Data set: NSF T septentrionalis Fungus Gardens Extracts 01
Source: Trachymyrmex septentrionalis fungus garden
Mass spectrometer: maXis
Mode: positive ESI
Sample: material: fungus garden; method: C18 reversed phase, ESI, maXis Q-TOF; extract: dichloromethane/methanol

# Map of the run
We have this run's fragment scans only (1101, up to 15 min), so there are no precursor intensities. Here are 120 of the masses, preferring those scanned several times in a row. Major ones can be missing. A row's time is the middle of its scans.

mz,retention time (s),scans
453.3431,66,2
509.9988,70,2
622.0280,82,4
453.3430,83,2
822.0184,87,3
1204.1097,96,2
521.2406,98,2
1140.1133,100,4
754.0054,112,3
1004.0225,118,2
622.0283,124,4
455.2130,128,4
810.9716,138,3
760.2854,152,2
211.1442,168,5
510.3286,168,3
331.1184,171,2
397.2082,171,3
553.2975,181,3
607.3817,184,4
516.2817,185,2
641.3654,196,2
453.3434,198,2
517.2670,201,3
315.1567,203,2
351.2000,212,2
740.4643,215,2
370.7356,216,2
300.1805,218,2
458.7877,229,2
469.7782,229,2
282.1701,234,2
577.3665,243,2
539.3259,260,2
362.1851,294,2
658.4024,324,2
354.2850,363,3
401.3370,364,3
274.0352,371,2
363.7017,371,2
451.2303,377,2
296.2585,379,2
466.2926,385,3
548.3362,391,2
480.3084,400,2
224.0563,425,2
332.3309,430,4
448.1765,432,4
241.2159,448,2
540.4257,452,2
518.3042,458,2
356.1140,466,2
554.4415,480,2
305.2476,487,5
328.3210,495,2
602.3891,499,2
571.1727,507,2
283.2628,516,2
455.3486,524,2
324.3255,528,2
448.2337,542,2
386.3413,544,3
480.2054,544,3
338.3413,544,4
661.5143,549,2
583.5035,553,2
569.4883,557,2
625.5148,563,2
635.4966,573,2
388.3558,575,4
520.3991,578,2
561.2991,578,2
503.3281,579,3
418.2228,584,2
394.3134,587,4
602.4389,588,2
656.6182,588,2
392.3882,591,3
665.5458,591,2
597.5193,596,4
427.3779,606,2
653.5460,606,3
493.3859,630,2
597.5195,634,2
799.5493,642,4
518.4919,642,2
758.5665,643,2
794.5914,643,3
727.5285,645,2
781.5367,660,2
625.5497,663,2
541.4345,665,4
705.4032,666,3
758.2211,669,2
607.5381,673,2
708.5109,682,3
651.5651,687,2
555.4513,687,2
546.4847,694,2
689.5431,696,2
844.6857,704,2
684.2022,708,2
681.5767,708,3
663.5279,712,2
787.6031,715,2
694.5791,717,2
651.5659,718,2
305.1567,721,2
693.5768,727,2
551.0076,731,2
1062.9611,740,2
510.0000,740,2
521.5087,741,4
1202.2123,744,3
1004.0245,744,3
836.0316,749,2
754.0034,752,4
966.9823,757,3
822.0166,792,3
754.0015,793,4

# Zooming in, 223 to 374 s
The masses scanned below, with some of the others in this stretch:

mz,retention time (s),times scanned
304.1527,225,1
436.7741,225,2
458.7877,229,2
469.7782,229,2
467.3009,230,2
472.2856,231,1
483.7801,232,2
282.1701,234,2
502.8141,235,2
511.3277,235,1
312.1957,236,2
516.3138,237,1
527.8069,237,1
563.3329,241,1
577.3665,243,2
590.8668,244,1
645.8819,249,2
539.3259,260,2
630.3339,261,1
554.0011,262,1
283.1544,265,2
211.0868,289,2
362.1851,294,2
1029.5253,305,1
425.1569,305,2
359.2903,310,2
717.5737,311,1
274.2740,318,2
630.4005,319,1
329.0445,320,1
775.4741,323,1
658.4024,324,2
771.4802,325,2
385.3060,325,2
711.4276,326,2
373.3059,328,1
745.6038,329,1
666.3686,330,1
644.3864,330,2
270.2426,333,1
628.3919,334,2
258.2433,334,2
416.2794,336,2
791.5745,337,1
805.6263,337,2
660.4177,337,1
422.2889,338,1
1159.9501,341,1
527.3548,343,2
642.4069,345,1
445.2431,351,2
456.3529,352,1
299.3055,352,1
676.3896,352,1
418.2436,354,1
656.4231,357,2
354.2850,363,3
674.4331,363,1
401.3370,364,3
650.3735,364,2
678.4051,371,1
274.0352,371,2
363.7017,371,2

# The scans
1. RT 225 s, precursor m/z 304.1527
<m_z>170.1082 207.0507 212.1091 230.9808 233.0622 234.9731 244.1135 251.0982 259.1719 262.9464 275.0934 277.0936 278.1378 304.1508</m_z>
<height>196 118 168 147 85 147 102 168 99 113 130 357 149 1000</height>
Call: Ion formula probably C15H23NNaO4+. This ion alone may not settle the call.

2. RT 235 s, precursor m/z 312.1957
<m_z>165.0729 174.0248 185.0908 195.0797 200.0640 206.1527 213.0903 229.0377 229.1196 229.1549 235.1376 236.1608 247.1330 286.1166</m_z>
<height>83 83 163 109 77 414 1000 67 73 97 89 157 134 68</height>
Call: Ion formula probably C20H26NO2+. (p = 0.85).
Peak assignments:
  195.0797 C14H11O+
  213.0903 C14H13O2+ (loss of C6H13N)

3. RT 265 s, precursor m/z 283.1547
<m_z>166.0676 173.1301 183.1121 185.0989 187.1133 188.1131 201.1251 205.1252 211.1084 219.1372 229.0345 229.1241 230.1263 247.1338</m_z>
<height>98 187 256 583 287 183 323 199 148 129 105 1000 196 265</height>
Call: Ion formula probably C15H23O5+. Some main peaks are unassigned, so the spectrum may be mixed.

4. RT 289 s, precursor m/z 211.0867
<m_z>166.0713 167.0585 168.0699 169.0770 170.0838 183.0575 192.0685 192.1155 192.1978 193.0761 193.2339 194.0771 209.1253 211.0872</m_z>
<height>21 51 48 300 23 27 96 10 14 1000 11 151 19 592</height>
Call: Tentatively 1-acetyl beta carboline, CC(=O)c1nccc2c1[nH]c1ccccc12 (C13H10N2O, [M+H]+). This scan alone may not settle the call. (p = 0.66).
Chance of each structure for C13H10N2O [M+H]+:
  1-acetyl beta carboline, CC(=O)c1nccc2c1[nH]c1ccccc12: 0.66
  1-perimidin-4-ylideneethanol, CC(O)=c1ccc2cccc3ncnc1c23: 0.06
  not listed: 0.28
Peak assignments:
  193.0761 C13H9N2+ (loss of H2O)
  211.0872 C13H11N2O+ (precursor)

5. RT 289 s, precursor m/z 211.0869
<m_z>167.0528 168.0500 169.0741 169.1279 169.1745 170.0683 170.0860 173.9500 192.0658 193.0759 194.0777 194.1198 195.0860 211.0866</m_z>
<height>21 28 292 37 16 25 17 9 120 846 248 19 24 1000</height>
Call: Tentatively 1-acetyl beta carboline, CC(=O)c1nccc2c1[nH]c1ccccc12 (C13H10N2O, [M+H]+). This scan alone may not settle the call. (p = 0.62).
Chance of each structure for C13H10N2O [M+H]+:
  1-acetyl beta carboline, CC(=O)c1nccc2c1[nH]c1ccccc12: 0.62
  1-perimidin-4-ylideneethanol, CC(O)=c1ccc2cccc3ncnc1c23: 0.06
  not listed: 0.32
Peak assignments:
  193.0759 C13H9N2+ (loss of H2O)
  211.0866 C13H11N2O+ (precursor)

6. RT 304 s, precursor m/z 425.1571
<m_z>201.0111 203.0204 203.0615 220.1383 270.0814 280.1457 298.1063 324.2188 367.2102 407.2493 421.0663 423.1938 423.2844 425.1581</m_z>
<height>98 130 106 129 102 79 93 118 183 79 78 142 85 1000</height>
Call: Ion formula probably C22H26NaO7+. This scan alone may not settle the call.

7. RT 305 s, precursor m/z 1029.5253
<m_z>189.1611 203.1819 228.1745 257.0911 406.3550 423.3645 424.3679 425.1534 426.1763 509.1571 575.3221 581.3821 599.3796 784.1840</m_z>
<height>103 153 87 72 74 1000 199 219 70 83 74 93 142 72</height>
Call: Composition C51H81O21+; not identified further.

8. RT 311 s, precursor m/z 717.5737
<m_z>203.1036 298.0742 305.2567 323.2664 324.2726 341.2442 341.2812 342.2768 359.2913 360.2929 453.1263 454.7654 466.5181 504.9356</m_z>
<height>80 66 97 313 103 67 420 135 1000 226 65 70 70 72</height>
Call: Ion formula probably C38H77N4O8+. This ion alone may not settle the call. (p = 0.86).
Peak assignments:
  323.2664 C14H35N4O4+
  341.2442 C18H33N2O4+
  341.2812 C19H37N2O3+
  359.2913 C19H39N2O4+

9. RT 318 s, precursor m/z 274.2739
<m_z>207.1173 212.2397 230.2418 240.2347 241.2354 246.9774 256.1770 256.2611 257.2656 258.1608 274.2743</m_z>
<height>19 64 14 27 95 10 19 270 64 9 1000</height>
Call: Composition C16H36NO2+; not identified further. This scan alone may not settle the call.

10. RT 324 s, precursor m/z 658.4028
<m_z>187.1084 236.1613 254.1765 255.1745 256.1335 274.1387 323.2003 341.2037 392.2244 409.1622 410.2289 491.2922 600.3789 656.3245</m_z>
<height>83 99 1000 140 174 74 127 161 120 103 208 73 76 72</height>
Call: Ion formula probably C31H56N5O10+. (p = 0.54).
Peak assignments:
  187.1084 C8H15N2O3+
  254.1765 C17H22N2+•
  255.1745 C18H23O+
  256.1335 C16H18NO2+
  274.1387 C11H20N3O5+
  323.2003 C22H27O2+
  341.2037 C12H29N4O7+
  410.2289 C20H32N3O6+

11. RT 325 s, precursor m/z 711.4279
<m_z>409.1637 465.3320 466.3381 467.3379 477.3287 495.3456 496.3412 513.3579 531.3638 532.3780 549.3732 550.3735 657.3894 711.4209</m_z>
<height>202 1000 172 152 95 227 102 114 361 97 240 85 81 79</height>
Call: Precursor loses C6H10O5 to 549.3732, C6H12O6 to 531.3638.

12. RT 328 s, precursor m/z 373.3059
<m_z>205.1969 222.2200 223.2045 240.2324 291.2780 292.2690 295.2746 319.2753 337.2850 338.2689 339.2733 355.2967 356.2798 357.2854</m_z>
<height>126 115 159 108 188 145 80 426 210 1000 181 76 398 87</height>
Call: Composition C20H41N2O4+; not identified further. (p = 1.00).
Peak assignments:
  223.2045 C15H27O+
  240.2324 C15H30NO+
  291.2780 C19H35N2+
  295.2746 C18H35N2O+ (loss of C2H6O3)
  319.2753 C20H35N2O+ (loss of 3 H2O)
  337.2850 C20H37N2O2+ (loss of 2 H2O)
  338.2689 C20H36NO3+ (loss of H2O + NH3)
  355.2967 C20H39N2O3+ (loss of H2O)
  356.2798 C20H38NO4+ (loss of NH3)

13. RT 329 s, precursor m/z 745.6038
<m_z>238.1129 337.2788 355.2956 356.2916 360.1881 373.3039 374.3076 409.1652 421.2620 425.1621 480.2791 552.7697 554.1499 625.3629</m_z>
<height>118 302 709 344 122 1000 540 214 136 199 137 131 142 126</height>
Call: Ion formula probably C40H81N4O8+. This ion alone may not settle the call.

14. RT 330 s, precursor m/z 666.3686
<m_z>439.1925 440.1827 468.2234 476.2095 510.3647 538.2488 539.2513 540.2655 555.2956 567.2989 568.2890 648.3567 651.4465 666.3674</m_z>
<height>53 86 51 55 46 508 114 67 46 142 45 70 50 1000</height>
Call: Precursor loses H2O to 648.3567.

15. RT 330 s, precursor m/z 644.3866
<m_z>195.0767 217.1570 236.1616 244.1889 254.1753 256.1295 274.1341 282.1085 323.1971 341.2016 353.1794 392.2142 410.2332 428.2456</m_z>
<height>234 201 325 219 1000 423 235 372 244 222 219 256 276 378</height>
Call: Ion formula probably C30H54N5O10+. (p = 0.57).
Peak assignments:
  195.0767 C9H11N2O3+
  217.1570 C13H19N3+•
  254.1753 C14H24NO3+
  256.1295 C11H18N3O4+
  274.1341 C18H16N3+
  282.1085 C12H16N3O5+
  323.1971 C17H27N2O4+
  353.1794 C15H29O9+
  392.2142 C15H30N5O7+

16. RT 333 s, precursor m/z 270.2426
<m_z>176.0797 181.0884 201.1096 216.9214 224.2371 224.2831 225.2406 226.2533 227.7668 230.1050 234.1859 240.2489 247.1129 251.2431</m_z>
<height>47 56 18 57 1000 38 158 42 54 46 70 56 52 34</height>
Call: Composition C16H32NO2+; not identified further. (p = 0.96).
Peak assignments:
  224.2371 C15H30N+ (loss of CH2O2)
  226.2533 C15H32N+ (loss of CO2)

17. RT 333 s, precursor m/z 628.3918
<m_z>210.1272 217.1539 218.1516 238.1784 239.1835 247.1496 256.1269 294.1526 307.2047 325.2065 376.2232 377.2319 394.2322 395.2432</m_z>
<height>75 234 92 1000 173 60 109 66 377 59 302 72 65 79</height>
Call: Ion formula probably C30H54N5O9+. (p = 0.68).
Chance of each structure for C30H53N5O9 [M+H]+:
  Stephensiolide C, CCCCCCCCCC(=O)NC1C(=O)NC(CO)C(=O)NC(CO)C(=O)NC(C(C)C)C(=O)NC(C(C)C)C(=O)OC1C: 0.45
  not listed: 0.55
Peak assignments:
  210.1272 C15H16N+
  217.1539 C10H21N2O3+
  238.1784 C12H22N4O+•
  307.2047 C22H27O+
  325.2065 C12H29N4O6+
  376.2232 C20H30N3O4+
  377.2319 C22H33O5+
  394.2322 C20H32N3O5+
  395.2432 C22H35O6+

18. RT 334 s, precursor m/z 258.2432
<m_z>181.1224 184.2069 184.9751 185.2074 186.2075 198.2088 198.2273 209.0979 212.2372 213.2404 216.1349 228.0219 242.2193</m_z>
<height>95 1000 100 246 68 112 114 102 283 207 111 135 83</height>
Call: Ion formula probably C15H32NO2+.

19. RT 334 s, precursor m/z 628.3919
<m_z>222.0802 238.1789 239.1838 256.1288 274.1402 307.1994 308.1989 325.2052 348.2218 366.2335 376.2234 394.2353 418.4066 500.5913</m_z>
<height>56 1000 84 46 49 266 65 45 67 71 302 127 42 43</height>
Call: Tentatively Stephensiolide C, CCCCCCCCCC(=O)NC1C(=O)NC(CO)C(=O)NC(CO)C(=O)NC(C(C)C)C(=O)NC(C(C)C)C(=O)OC1C or a related isomer (C30H53N5O9, [M+H]+). (p = 0.51).
Peak assignments:
  256.1288 C11H18N3O4+
  274.1402 C11H20N3O5+
  366.2335 C14H32N5O6+
  376.2234 C20H30N3O4+
  394.2353 C22H34O6+•

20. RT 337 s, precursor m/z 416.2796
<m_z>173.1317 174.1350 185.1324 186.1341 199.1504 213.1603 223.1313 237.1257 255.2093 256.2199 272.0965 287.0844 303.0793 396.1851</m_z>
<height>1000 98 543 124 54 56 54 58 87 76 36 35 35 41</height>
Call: Ion formula probably C25H38NO4+. (p = 0.79).
Peak assignments:
  173.1317 C13H17+
  185.1324 C14H17+
  255.2093 C19H27+

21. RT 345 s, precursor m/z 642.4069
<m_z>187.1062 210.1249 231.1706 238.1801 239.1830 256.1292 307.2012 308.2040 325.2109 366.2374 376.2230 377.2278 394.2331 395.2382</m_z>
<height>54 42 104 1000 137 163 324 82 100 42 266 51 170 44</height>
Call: C31H56N5O9+; most likely C31H55N5O9 as [M+H]+. No structure assigned. (p = 0.97).
Chance of each structure for C31H55N5O9 [M+H]+:
  Stephensiolide D, CCCCCCCCCC(=O)NC1C(=O)NC(CO)C(=O)NC(CO)C(=O)NC(C(C)C)C(=O)NC(C(C)CC)C(=O)OC1C: 0.17
  not listed: 0.83
Peak assignments:
  231.1706 C11H23N2O3+
  238.1801 C14H24NO2+
  256.1292 C11H18N3O4+
  307.2012 C17H27N2O3+
  325.2109 C17H29N2O4+
  366.2374 C19H32N3O4+
  376.2230 C20H30N3O4+
  394.2331 C20H32N3O5+

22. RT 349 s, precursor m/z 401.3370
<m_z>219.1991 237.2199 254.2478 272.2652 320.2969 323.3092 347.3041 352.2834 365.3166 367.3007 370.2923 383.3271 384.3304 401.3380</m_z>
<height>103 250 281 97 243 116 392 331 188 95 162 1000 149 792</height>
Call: Ion formula probably C22H45N2O4+. (p = 0.67).
Peak assignments:
  237.2199 C16H29O+
  254.2478 C16H32NO+
  347.3041 C22H39N2O+ (loss of 3 H2O)
  352.2834 C21H38NO3+
  365.3166 C22H41N2O2+ (loss of 2 H2O)
  383.3271 C22H43N2O3+ (loss of H2O)
  401.3380 C22H45N2O4+ (precursor)

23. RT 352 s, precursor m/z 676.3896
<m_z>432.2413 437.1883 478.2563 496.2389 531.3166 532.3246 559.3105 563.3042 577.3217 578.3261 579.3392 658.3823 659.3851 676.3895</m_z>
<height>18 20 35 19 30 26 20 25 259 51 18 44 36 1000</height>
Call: Ion formula probably C32H55N5NaO9+. This ion alone may not settle the call. (p = 0.73).
Peak assignments:
  432.2413 C16H35N5NaO7+
  437.1883 C19H30N2NaO8+
  563.3042 C26H44N4NaO8+
  579.3392 C29H47N4O8+ (loss of C3H8NNaO)
  659.3851 C32H54N5NaO8+•
  676.3895 C32H55N5NaO9+ (precursor)

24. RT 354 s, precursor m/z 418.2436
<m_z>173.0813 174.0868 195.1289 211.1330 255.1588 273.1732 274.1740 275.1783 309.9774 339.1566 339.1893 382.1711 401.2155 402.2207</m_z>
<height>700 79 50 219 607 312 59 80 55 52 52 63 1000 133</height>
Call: Composition C20H36NO8+; not identified further. (p = 0.93).
Peak assignments:
  173.0813 C8H13O4+
  211.1330 C12H19O3+
  255.1588 C14H23O4+
  273.1732 C17H23NO2+•
  401.2155 C20H33O8+ (loss of NH3)

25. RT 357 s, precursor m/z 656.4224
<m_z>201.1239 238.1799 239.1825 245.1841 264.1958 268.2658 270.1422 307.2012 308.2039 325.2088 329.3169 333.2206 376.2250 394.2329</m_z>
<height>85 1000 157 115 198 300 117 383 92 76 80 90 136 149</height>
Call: C32H58N5O9+; most likely C32H57N5O9 as [M+H]+. No structure assigned. This scan alone may not settle the call. (p = 0.75).
Chance of each structure for C32H57N5O9 [M+H]+:
  Stephensiolide G, CCCCCCCCCCCC(=O)NC1C(=O)NC(CO)C(=O)NC(CO)C(=O)NC(C(C)C)C(=O)NC(C(C)C)C(=O)OC1C: 0.13
  not listed: 0.87
Peak assignments:
  201.1239 C9H17N2O3+
  238.1799 C14H24NO2+
  264.1958 C16H26NO2+
  307.2012 C17H27N2O3+
  325.2088 C12H29N4O6+
  329.3169 C19H41N2O2+
  333.2206 C24H29O+
  376.2250 C22H32O5+•
  394.2329 C20H32N3O5+

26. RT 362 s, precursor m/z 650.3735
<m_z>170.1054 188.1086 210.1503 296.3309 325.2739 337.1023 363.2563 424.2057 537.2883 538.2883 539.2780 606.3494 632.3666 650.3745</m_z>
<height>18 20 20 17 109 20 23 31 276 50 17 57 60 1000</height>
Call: Ion formula probably C30H53N5NaO9+. (p = 0.57).
Peak assignments:
  296.3309 C20H42N+
  325.2739 C20H37O3+
  537.2883 C24H42N4NaO8+
  650.3745 C30H53N5NaO9+ (precursor)

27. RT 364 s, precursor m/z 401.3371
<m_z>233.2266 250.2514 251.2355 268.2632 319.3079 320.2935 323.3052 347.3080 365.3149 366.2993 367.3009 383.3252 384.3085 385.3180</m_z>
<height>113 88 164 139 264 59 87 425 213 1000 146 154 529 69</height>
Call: C22H45N2O4+; most likely C22H44N2O4 as [M+H]+. No structure assigned. (p = 0.85).
Chance of each structure for C22H44N2O4 [M+H]+:
  CCCCCCCCCCCCCCC(O)CC(=O)NC(CCCN)C(=O)O: 0.17
  not listed: 0.83
Peak assignments:
  251.2355 C17H31O+
  268.2632 C17H34NO+
  320.2935 C21H38NO+
  323.3052 C20H39N2O+ (loss of C2H6O3)
  365.3149 C22H41N2O2+ (loss of 2 H2O)
  366.2993 C22H40NO3+ (loss of H2O + NH3)
  383.3252 C22H43N2O3+ (loss of H2O)

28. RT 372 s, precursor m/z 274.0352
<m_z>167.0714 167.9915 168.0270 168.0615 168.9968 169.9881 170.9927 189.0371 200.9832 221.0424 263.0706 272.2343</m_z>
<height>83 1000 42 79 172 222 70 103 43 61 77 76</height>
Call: Level 4: C8H10F3NO4S | [M+H]+.
Peak assignments:
  168.0270 C5H5F3NO2+
  169.9881 C4H3F3NOS+
  200.9832 C5H4F3O3S+ (loss of C3H7NO)

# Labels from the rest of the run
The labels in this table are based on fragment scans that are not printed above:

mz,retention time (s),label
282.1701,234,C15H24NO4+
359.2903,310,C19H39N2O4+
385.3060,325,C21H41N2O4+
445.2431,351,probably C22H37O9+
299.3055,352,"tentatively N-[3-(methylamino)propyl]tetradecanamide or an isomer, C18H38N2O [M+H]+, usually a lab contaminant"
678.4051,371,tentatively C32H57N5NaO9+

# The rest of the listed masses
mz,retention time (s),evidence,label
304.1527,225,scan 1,tentatively C15H23NNaO4+
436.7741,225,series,"likely a PEG-type polymer or detergent, in a series 44.026 Da apart in neutral mass"
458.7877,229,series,"likely a PEG-type polymer or detergent, in a series 44.026 Da apart in neutral mass"
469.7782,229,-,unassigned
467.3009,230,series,"likely a PEG-type polymer or detergent, in a series 44.026 Da apart in neutral mass"
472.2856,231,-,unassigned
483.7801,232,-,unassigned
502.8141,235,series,"likely a PEG-type polymer or detergent, in a series 44.026 Da apart in neutral mass"
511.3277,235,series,"likely a PEG-type polymer or detergent, in a series 44.026 Da apart in neutral mass"
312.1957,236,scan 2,tentatively C20H26NO2+
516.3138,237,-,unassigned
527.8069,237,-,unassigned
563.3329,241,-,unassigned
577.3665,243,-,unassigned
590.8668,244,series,"likely a PEG-type polymer or detergent, in a series 44.026 Da apart in neutral mass"
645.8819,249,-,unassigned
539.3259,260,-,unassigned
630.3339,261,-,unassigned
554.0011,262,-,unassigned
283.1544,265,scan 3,tentatively C15H23O5+ (the spectrum may be mixed)
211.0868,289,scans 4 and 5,"tentatively 1-acetyl beta carboline, C13H10N2O [M+H]+"
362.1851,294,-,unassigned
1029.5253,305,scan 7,probably C51H81O21+
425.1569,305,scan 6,tentatively C22H26NaO7+
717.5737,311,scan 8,tentatively C38H77N4O8+
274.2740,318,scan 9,probably C16H36NO2+
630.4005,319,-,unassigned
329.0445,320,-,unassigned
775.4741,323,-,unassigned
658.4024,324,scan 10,tentatively C31H56N5O10+
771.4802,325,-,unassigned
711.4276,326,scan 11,unassigned
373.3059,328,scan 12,C20H41N2O4+
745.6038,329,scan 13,tentatively C40H81N4O8+
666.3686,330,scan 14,unassigned
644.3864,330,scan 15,tentatively C30H54N5O10+
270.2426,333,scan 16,C16H32NO2+
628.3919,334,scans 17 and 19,"tentatively Stephensiolide C or an isomer, C30H53N5O9 [M+H]+"
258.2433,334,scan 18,tentatively C15H32NO2+
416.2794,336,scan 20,tentatively C25H38NO4+
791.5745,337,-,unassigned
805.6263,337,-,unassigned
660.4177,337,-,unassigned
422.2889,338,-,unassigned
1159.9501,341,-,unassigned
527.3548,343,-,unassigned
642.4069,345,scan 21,probably C31H55N5O9 [M+H]+
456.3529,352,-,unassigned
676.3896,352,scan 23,tentatively C32H55N5NaO9+
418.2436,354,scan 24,C20H36NO8+
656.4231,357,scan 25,probably C32H57N5O9 [M+H]+
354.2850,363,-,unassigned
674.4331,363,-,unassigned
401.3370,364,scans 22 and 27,probably C22H44N2O4 [M+H]+
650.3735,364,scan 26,tentatively C30H53N5NaO9+
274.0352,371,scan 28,probably C8H10F3NO4S [M+H]+
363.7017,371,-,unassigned